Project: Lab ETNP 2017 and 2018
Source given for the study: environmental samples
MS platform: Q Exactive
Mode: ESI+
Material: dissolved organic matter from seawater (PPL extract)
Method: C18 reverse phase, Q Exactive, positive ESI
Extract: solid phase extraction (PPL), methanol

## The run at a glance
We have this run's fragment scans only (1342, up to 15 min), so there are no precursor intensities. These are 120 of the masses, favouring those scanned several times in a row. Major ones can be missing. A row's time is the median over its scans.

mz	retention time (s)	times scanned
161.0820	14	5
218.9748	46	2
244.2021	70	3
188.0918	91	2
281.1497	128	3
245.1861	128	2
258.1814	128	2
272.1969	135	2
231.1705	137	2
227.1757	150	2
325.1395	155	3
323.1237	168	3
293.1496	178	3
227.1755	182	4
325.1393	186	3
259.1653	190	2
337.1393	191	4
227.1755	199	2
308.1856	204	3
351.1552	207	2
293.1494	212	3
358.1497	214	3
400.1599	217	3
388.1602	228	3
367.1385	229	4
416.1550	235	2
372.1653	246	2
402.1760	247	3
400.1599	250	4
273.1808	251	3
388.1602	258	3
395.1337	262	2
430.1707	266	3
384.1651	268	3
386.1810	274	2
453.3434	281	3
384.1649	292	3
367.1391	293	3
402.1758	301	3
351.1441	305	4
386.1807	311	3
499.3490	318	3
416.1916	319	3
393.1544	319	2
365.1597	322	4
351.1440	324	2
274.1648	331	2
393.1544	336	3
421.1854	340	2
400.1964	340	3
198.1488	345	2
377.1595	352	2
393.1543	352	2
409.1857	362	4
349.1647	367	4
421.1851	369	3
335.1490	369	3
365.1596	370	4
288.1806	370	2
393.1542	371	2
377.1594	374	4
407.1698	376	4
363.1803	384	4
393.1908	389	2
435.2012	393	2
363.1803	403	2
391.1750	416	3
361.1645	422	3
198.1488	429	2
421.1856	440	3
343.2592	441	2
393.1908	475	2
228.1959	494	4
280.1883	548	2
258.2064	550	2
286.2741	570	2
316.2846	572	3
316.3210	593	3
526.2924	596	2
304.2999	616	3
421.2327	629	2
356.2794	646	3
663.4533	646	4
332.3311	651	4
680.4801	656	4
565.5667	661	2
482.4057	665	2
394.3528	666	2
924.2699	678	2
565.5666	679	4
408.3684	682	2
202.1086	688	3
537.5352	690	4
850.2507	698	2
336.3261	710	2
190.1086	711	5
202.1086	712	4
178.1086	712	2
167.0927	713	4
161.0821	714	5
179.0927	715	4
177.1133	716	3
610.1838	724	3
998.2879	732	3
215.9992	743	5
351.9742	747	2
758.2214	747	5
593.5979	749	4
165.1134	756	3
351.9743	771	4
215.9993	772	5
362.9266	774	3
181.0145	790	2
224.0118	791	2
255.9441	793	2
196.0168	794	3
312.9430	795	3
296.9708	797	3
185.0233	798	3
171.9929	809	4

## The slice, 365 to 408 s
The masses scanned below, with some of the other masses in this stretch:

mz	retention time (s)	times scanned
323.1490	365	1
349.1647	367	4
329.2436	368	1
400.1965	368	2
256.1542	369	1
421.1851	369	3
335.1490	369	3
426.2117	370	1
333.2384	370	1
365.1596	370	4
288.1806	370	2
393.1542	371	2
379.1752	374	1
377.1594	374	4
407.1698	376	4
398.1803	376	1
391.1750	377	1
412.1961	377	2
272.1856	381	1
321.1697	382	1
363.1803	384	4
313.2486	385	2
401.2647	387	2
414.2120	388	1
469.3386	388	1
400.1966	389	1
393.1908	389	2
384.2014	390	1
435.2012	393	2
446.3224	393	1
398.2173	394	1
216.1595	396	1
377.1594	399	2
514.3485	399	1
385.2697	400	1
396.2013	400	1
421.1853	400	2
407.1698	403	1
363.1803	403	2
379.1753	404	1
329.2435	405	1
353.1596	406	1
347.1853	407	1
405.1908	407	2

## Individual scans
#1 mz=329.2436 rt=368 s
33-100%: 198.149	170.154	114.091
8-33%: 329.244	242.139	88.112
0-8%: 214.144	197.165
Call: Ion C17H33N2O4+, likely [M+H]+ of C17H32N2O4; structure open. (p = 1.00).
Possible structures for C17H32N2O4 [M+H]+ (probability):
CCCCCNC(=O)CCCCC(=O)NCCCCCC(=O)O (in silico) 0.21
not listed 0.79
Peak assignments:
88.112: C5H14N+
114.091: C6H12NO+
170.154: C10H20NO+
197.165: C11H21N2O+
198.149: C11H20NO2+
214.144: C11H20NO3+
242.139: C12H20NO4+ loss of C5H13N
329.244: precursor

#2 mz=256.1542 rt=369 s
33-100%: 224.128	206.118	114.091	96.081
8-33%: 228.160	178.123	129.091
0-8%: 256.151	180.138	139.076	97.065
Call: Ion formula C13H22NO4+; adduct and structure open. (p = 1.00).
Peak assignments:
96.081: C6H10N+
97.065: C6H9O+
114.091: C6H12NO+
129.091: C7H13O2+
139.076: C8H11O2+
178.123: C11H16NO+ loss of C2H6O3
180.138: C11H18NO+ loss of C2H4O3
206.118: C12H16NO2+
224.128: C12H18NO3+ loss of CH4O
228.160: C12H22NO3+ loss of CO

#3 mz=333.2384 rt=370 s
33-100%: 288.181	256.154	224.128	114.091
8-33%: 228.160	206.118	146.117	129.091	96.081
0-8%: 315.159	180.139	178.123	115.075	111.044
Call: Ion C16H33N2O5+, likely [M+NH4]+ of C16H29NO5; structure open. (p = 0.76).
Peak assignments:
96.081: C6H10N+
111.044: C6H7O2+
114.091: C6H12NO+
115.075: C6H11O2+
129.091: C7H13O2+
146.117: C7H16NO2+
178.123: C11H16NO+
180.139: C11H18NO+
228.160: C12H22NO3+
256.154: C13H22NO4+
288.181: C14H26NO5+ loss of C2H7N

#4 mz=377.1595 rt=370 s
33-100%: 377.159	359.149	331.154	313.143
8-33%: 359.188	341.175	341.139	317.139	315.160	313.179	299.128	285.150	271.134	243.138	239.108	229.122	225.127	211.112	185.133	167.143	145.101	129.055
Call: Ion formula C20H25O7+; adduct and structure open. (p = 1.00).
Peak assignments:
129.055: C6H9O3+
145.101: C11H13+
167.143: C11H19O+
185.133: C14H17+
211.112: C15H15O+
225.127: C16H17O+
229.122: C15H17O2+
243.138: C16H19O2+
271.134: C17H19O3+
285.150: C18H21O3+ loss of C2H4O4
299.128: C18H19O4+ loss of C2H6O3
313.143: C19H21O4+ loss of CH2O2 + H2O
317.139: C18H21O5+ loss of C2H4O2
331.154: C19H23O5+ loss of CH2O2
341.139: C20H21O5+ loss of 2 H2O
359.149: C20H23O6+ loss of H2O
377.159: precursor

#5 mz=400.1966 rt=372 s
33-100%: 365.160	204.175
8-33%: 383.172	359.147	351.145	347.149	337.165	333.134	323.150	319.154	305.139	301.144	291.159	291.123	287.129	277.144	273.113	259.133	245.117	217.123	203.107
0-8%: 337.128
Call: Ion formula C19H30NO8+; adduct and structure open. (p = 1.00).
Peak assignments:
203.107: C13H15O2+
204.175: C14H22N+
217.123: C14H17O2+
259.133: C16H19O3+
273.113: C16H17O4+
277.144: C16H21O4+
287.129: C17H19O4+
291.123: C16H19O5+
291.159: C17H23O4+
301.144: C18H21O4+
305.139: C17H21O5+
319.154: C18H23O5+
323.150: C17H23O6+ loss of C2H7NO2
333.134: C18H21O6+
337.128: C17H21O7+
337.165: C18H25O6+ loss of CH5NO2
347.149: C19H23O6+ loss of 2 H2O + NH3
351.145: C18H23O7+
365.160: C19H25O7+ loss of H2O + NH3

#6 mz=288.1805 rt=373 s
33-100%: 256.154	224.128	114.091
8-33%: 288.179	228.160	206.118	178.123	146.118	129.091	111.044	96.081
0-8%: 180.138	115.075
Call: Ion formula C14H26NO5+; adduct and structure open. (p = 1.00). Likely class: Fatty Acyls.
Peak assignments:
96.081: C6H10N+
111.044: C6H7O2+
114.091: C6H12NO+
115.075: C6H11O2+
129.091: C7H13O2+
146.118: C7H16NO2+
178.123: C11H16NO+
180.138: C11H18NO+
206.118: C12H16NO2+
224.128: C12H18NO3+
228.160: C12H22NO3+ loss of C2H4O2
256.154: C13H22NO4+ loss of CH4O
288.179: precursor

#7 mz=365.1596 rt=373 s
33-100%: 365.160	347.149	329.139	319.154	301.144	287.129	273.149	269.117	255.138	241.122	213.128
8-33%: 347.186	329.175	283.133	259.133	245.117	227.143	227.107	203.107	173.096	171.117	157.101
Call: Ion formula C19H25O7+; adduct and structure open. (p = 1.00).
Peak assignments:
157.101: C12H13+
171.117: C13H15+
173.096: C12H13O+
203.107: C13H15O2+
213.128: C15H17O+
227.107: C15H15O2+
227.143: C16H19O+
241.122: C16H17O2+
245.117: C15H17O3+
255.138: C17H19O2+
259.133: C16H19O3+
269.117: C17H17O3+
273.149: C17H21O3+ loss of C2H4O4
283.133: C18H19O3+
287.129: C17H19O4+ loss of C2H6O3
301.144: C18H21O4+ loss of CH2O2 + H2O
319.154: C18H23O5+ loss of CH2O2
329.139: C19H21O5+ loss of 2 H2O
347.149: C19H23O6+ loss of H2O
365.160: precursor

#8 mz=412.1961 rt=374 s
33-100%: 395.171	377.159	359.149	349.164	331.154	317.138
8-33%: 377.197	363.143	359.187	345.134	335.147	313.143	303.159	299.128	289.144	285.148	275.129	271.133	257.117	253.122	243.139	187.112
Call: Ion C20H30NO8+, likely [M+NH4]+ of C20H26O8; structure open. (p = 0.97).
Peak assignments:
187.112: C13H15O+
243.139: C16H19O2+
253.122: C17H17O2+
271.133: C17H19O3+
275.129: C16H19O4+
285.148: C18H21O3+
289.144: C17H21O4+
299.128: C18H19O4+
303.159: C18H23O4+
313.143: C19H21O4+
317.138: C18H21O5+
331.154: C19H23O5+
345.134: C19H21O6+
349.164: C19H25O6+ loss of CH5NO2
359.149: C20H23O6+ loss of 2 H2O + NH3
363.143: C19H23O7+
377.159: C20H25O7+ loss of H2O + NH3
395.171: C20H27O8+ loss of NH3

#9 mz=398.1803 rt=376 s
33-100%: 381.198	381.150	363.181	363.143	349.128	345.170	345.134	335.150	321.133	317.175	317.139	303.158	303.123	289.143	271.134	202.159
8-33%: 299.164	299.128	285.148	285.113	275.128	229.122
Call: Ion formula C19H28NO8+; adduct and structure open. (p = 1.00).
Peak assignments:
202.159: C14H20N+
229.122: C15H17O2+
271.134: C17H19O3+
275.128: C16H19O4+
285.113: C17H17O4+
285.148: C18H21O3+
289.143: C17H21O4+
299.128: C18H19O4+
303.123: C17H19O5+
303.158: C18H23O4+ loss of CH5NO4
317.139: C18H21O5+
321.133: C17H21O6+ loss of C2H7NO2
335.150: C18H23O6+ loss of CH5NO2
345.134: C19H21O6+ loss of 2 H2O + NH3
349.128: C18H21O7+
363.143: C19H23O7+ loss of H2O + NH3

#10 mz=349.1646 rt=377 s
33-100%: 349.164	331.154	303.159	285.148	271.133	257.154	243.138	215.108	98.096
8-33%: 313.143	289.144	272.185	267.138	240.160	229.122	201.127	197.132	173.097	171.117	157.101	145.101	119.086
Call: Ion formula C19H25O6+; adduct and structure open. (p = 0.99).
Peak assignments:
119.086: C9H11+
145.101: C11H13+
157.101: C12H13+
171.117: C13H15+
173.097: C12H13O+
197.132: C15H17+
201.127: C14H17O+
215.108: C14H15O2+
229.122: C15H17O2+
243.138: C16H19O2+
257.154: C17H21O2+ loss of C2H4O4
267.138: C18H19O2+
271.133: C17H19O3+ loss of C2H6O3
285.148: C18H21O3+ loss of CH2O2 + H2O
289.144: C17H21O4+ loss of C2H4O2
303.159: C18H23O4+ loss of CH2O2
313.143: C19H21O4+ loss of 2 H2O
331.154: C19H23O5+ loss of H2O
349.164: precursor

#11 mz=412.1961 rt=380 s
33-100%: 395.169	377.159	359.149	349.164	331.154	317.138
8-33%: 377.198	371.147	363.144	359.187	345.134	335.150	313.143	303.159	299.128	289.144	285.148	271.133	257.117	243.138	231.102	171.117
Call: Ion C20H30NO8+, likely [M+NH4]+ of C20H26O8; structure open. (p = 0.95).
Peak assignments:
171.117: C13H15+
231.102: C14H15O3+
243.138: C16H19O2+
271.133: C17H19O3+
285.148: C18H21O3+
289.144: C17H21O4+
299.128: C18H19O4+
303.159: C18H23O4+
313.143: C19H21O4+
317.138: C18H21O5+
331.154: C19H23O5+
335.150: C18H23O6+ loss of C2H7NO2
345.134: C19H21O6+
349.164: C19H25O6+ loss of CH5NO2
359.149: C20H23O6+ loss of 2 H2O + NH3
363.144: C19H23O7+
377.159: C20H25O7+ loss of H2O + NH3
395.169: C20H27O8+ loss of NH3

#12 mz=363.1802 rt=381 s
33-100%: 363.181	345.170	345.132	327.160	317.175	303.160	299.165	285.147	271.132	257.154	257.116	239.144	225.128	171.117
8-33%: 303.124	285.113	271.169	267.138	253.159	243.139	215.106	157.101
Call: Ion C20H27O6+, likely [M+H]+ of C20H26O6; structure open. (p = 0.90).
Peak assignments:
157.101: C12H13+
171.117: C13H15+
215.106: C14H15O2+
225.128: C16H17O+
239.144: C17H19O+
243.139: C16H19O2+
253.159: C18H21O+
257.154: C17H21O2+
267.138: C18H19O2+
271.132: C17H19O3+ loss of C3H8O3
271.169: C18H23O2+ loss of C2H4O4
285.113: C17H17O4+
299.165: C19H23O3+ loss of CH2O2 + H2O
303.124: C17H19O5+ loss of C3H8O
303.160: C18H23O4+ loss of C2H4O2
317.175: C19H25O4+ loss of CH2O2
327.160: C20H23O4+ loss of 2 H2O
345.170: C20H25O5+ loss of H2O
363.181: precursor

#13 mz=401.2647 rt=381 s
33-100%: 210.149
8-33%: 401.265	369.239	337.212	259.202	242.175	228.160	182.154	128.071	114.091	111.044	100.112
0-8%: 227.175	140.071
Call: Ion C20H37N2O6+, likely [M+H]+ of C20H36N2O6; structure open. (p = 1.00).
Possible structures for C20H36N2O6 [M+H]+ (probability):
COC(=O)CCCCC(=O)NCCCCCCNC(=O)CCCCC(=O)OC 0.24
O=C(O)CCCCCC(=O)NCCCCCCNC(=O)CCCCCC(=O)O 0.03
not listed 0.73
Peak assignments:
100.112: C6H14N+
111.044: C6H7O2+
114.091: C6H12NO+
128.071: C6H10NO2+
140.071: C7H10NO2+
182.154: C11H20NO+
210.149: C12H20NO2+
227.175: C12H23N2O2+
228.160: C12H22NO3+
242.175: C13H24NO3+
259.202: C13H27N2O3+
337.212: C18H29N2O4+
369.239: C19H33N2O5+ loss of CH4O
401.265: precursor

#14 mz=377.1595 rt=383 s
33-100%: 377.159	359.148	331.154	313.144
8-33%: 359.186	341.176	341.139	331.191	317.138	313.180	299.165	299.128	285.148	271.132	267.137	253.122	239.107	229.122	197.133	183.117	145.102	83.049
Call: Ion formula C20H25O7+; adduct and structure open. (p = 1.00).
Peak assignments:
83.049: C5H7O+
145.102: C11H13+
183.117: C14H15+
197.133: C15H17+
229.122: C15H17O2+
239.107: C16H15O2+
253.122: C17H17O2+
267.137: C18H19O2+
271.132: C17H19O3+
285.148: C18H21O3+ loss of C2H4O4
299.128: C18H19O4+ loss of C2H6O3
313.144: C19H21O4+ loss of CH2O2 + H2O
317.138: C18H21O5+ loss of C2H4O2
331.154: C19H23O5+ loss of CH2O2
341.139: C20H21O5+ loss of 2 H2O
377.159: precursor

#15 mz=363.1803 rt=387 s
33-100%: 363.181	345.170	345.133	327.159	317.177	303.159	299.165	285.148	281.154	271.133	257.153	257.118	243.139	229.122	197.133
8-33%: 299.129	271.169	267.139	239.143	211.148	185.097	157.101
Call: Ion C20H27O6+, likely [M+H]+ of C20H26O6; structure open. (p = 0.89).
Peak assignments:
157.101: C12H13+
185.097: C13H13O+
197.133: C15H17+
211.148: C16H19+
229.122: C15H17O2+
239.143: C17H19O+
243.139: C16H19O2+
257.118: C16H17O3+
257.153: C17H21O2+
267.139: C18H19O2+
271.133: C17H19O3+ loss of C3H8O3
271.169: C18H23O2+ loss of C2H4O4
281.154: C19H21O2+
285.148: C18H21O3+ loss of C2H6O3
299.129: C18H19O4+
299.165: C19H23O3+ loss of CH2O2 + H2O
303.159: C18H23O4+ loss of C2H4O2
327.159: C20H23O4+ loss of 2 H2O
345.170: C20H25O5+ loss of H2O
363.181: precursor

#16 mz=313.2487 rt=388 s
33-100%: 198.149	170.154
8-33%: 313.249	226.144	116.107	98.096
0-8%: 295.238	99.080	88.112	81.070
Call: Ion C17H33N2O3+, likely [M+H]+ of C17H32N2O3; structure open. (p = 0.85).
Possible structures for C17H32N2O3 [M+H]+ (probability):
CCCCCNC(=O)CCCCC(=O)NCCCCCC=O (in silico) 0.11
not listed 0.89
Peak assignments:
81.070: C6H9+
88.112: C5H14N+
98.096: C6H12N+
99.080: C6H11O+
116.107: C6H14NO+
170.154: C10H20NO+
198.149: C11H20NO2+
226.144: C12H20NO3+ loss of C5H13N
295.238: C17H31N2O2+ loss of H2O
313.249: precursor

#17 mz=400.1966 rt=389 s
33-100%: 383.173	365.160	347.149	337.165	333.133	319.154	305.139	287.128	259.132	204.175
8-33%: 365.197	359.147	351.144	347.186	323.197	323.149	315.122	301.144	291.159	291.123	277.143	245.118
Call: Ion formula C19H30NO8+; adduct and structure open. (p = 1.00).
Peak assignments:
204.175: C14H22N+
259.132: C16H19O3+
277.143: C16H21O4+
287.128: C17H19O4+
291.123: C16H19O5+
291.159: C17H23O4+
301.144: C18H21O4+
305.139: C17H21O5+
315.122: C18H19O5+
319.154: C18H23O5+
323.149: C17H23O6+ loss of C2H7NO2
333.133: C18H21O6+
337.165: C18H25O6+ loss of CH5NO2
347.149: C19H23O6+ loss of 2 H2O + NH3
351.144: C18H23O7+
365.160: C19H25O7+ loss of H2O + NH3

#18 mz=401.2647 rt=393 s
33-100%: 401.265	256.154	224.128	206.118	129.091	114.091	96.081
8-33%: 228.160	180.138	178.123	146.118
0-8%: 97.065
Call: Ion formula C20H37N2O6+; adduct and structure open. (p = 1.00).
Peak assignments:
96.081: C6H10N+
97.065: C6H9O+
114.091: C6H12NO+
129.091: C7H13O2+
146.118: C7H16NO2+
178.123: C11H16NO+
180.138: C11H18NO+
206.118: C12H16NO2+
224.128: C12H18NO3+
228.160: C12H22NO3+
256.154: C13H22NO4+
401.265: precursor

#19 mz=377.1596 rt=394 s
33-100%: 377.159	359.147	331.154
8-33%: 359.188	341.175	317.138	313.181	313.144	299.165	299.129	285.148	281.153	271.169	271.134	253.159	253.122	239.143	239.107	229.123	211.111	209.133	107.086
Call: Ion formula C20H25O7+; adduct and structure open. (p = 1.00).
Peak assignments:
107.086: C8H11+
209.133: C16H17+
211.111: C15H15O+
229.123: C15H17O2+
239.107: C16H15O2+
239.143: C17H19O+
253.122: C17H17O2+
253.159: C18H21O+
271.134: C17H19O3+
271.169: C18H23O2+
281.153: C19H21O2+ loss of CH4O5
285.148: C18H21O3+ loss of C2H4O4
299.129: C18H19O4+ loss of C2H6O3
299.165: C19H23O3+ loss of CH2O4
313.144: C19H21O4+ loss of CH2O2 + H2O
317.138: C18H21O5+ loss of C2H4O2
331.154: C19H23O5+ loss of CH2O2
377.159: precursor

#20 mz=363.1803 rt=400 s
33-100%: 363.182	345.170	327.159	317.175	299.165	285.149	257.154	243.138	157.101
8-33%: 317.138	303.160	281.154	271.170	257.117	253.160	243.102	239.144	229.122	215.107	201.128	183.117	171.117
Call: Ion C20H27O6+, likely [M+H]+ of C20H26O6; structure open. (p = 0.89).
Peak assignments:
157.101: C12H13+
171.117: C13H15+
183.117: C14H15+
201.128: C14H17O+
215.107: C14H15O2+
229.122: C15H17O2+
239.144: C17H19O+
243.102: C15H15O3+
243.138: C16H19O2+
253.160: C18H21O+
257.117: C16H17O3+
257.154: C17H21O2+
271.170: C18H23O2+ loss of C2H4O4
281.154: C19H21O2+
285.149: C18H21O3+ loss of C2H6O3
299.165: C19H23O3+ loss of CH2O2 + H2O
303.160: C18H23O4+ loss of C2H4O2
317.138: C18H21O5+ loss of C2H6O
317.175: C19H25O4+ loss of CH2O2
327.159: C20H23O4+ loss of 2 H2O
345.170: C20H25O5+ loss of H2O
363.182: precursor

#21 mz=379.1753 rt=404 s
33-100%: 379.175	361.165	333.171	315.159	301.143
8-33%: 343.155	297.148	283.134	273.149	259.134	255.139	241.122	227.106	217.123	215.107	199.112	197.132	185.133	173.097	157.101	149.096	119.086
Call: Ion formula C20H27O7+; adduct and structure open. (p = 1.00).
Peak assignments:
119.086: C9H11+
149.096: C10H13O+
157.101: C12H13+
173.097: C12H13O+
185.133: C14H17+
197.132: C15H17+
199.112: C14H15O+
215.107: C14H15O2+
217.123: C14H17O2+
227.106: C15H15O2+
241.122: C16H17O2+
255.139: C17H19O2+
259.134: C16H19O3+
273.149: C17H21O3+
283.134: C18H19O3+
297.148: C19H21O3+
301.143: C18H21O4+ loss of C2H6O3
315.159: C19H23O4+ loss of CH2O2 + H2O
333.171: C19H25O5+ loss of CH2O2
343.155: C20H23O5+ loss of 2 H2O
361.165: C20H25O6+ loss of H2O
379.175: precursor

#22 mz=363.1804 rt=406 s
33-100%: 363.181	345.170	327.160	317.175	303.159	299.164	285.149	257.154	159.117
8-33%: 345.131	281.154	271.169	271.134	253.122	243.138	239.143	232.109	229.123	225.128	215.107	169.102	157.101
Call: Ion C20H27O6+, likely [M+H]+ of C20H26O6; structure open. (p = 0.89).
Peak assignments:
157.101: C12H13+
159.117: C12H15+
169.102: C13H13+
215.107: C14H15O2+
225.128: C16H17O+
229.123: C15H17O2+
232.109: C14H16O3+•
239.143: C17H19O+
243.138: C16H19O2+
253.122: C17H17O2+
257.154: C17H21O2+
271.134: C17H19O3+ loss of C3H8O3
271.169: C18H23O2+ loss of C2H4O4
281.154: C19H21O2+
285.149: C18H21O3+ loss of C2H6O3
299.164: C19H23O3+ loss of CH2O2 + H2O
303.159: C18H23O4+ loss of C2H4O2
317.175: C19H25O4+ loss of CH2O2
327.160: C20H23O4+ loss of 2 H2O
345.170: C20H25O5+ loss of H2O
363.181: precursor

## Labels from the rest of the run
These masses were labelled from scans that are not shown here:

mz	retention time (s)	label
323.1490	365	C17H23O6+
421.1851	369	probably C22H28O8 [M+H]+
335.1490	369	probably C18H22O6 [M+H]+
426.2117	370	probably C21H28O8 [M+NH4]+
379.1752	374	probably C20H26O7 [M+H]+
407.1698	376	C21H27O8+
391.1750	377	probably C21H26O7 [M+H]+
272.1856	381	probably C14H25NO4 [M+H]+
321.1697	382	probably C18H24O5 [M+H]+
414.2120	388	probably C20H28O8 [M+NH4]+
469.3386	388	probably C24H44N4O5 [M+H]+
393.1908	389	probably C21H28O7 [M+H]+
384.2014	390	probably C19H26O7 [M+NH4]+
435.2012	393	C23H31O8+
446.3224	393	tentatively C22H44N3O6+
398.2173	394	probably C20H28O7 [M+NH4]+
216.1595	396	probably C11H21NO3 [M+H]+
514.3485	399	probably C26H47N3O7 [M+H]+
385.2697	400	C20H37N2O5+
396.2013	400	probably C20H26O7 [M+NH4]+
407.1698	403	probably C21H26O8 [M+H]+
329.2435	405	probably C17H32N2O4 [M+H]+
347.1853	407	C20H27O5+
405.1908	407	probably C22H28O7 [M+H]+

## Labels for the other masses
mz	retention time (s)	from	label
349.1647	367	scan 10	C19H25O6+
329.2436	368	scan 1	probably C17H32N2O4 [M+H]+
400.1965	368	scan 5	C19H30NO8+
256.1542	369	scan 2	C13H22NO4+
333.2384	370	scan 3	probably C16H29NO5 [M+NH4]+
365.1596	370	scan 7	C19H25O7+
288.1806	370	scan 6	C14H26NO5+
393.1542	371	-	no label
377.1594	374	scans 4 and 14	C20H25O7+
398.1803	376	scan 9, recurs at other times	C19H28NO8+ (perhaps background, or a peak's tail)
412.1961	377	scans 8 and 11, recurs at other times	probably C20H26O8 [M+NH4]+ (perhaps background, or a peak's tail)
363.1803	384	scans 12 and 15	probably C20H26O6 [M+H]+
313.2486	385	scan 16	probably C17H32N2O3 [M+H]+
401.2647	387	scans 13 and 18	probably C20H36N2O6 [M+H]+
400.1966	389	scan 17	C19H30NO8+
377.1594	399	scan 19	C20H25O7+
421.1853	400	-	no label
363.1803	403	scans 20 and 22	probably C20H26O6 [M+H]+
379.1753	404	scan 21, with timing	probably [M+H]+ of the molecule that gives 396.2013 (C20H26O7)
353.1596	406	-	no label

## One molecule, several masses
- At 400 s, 2 masses probably come from one molecule, C20H26O7: 396.2013 [M+NH4]+ and 379.1753 [M+H]+.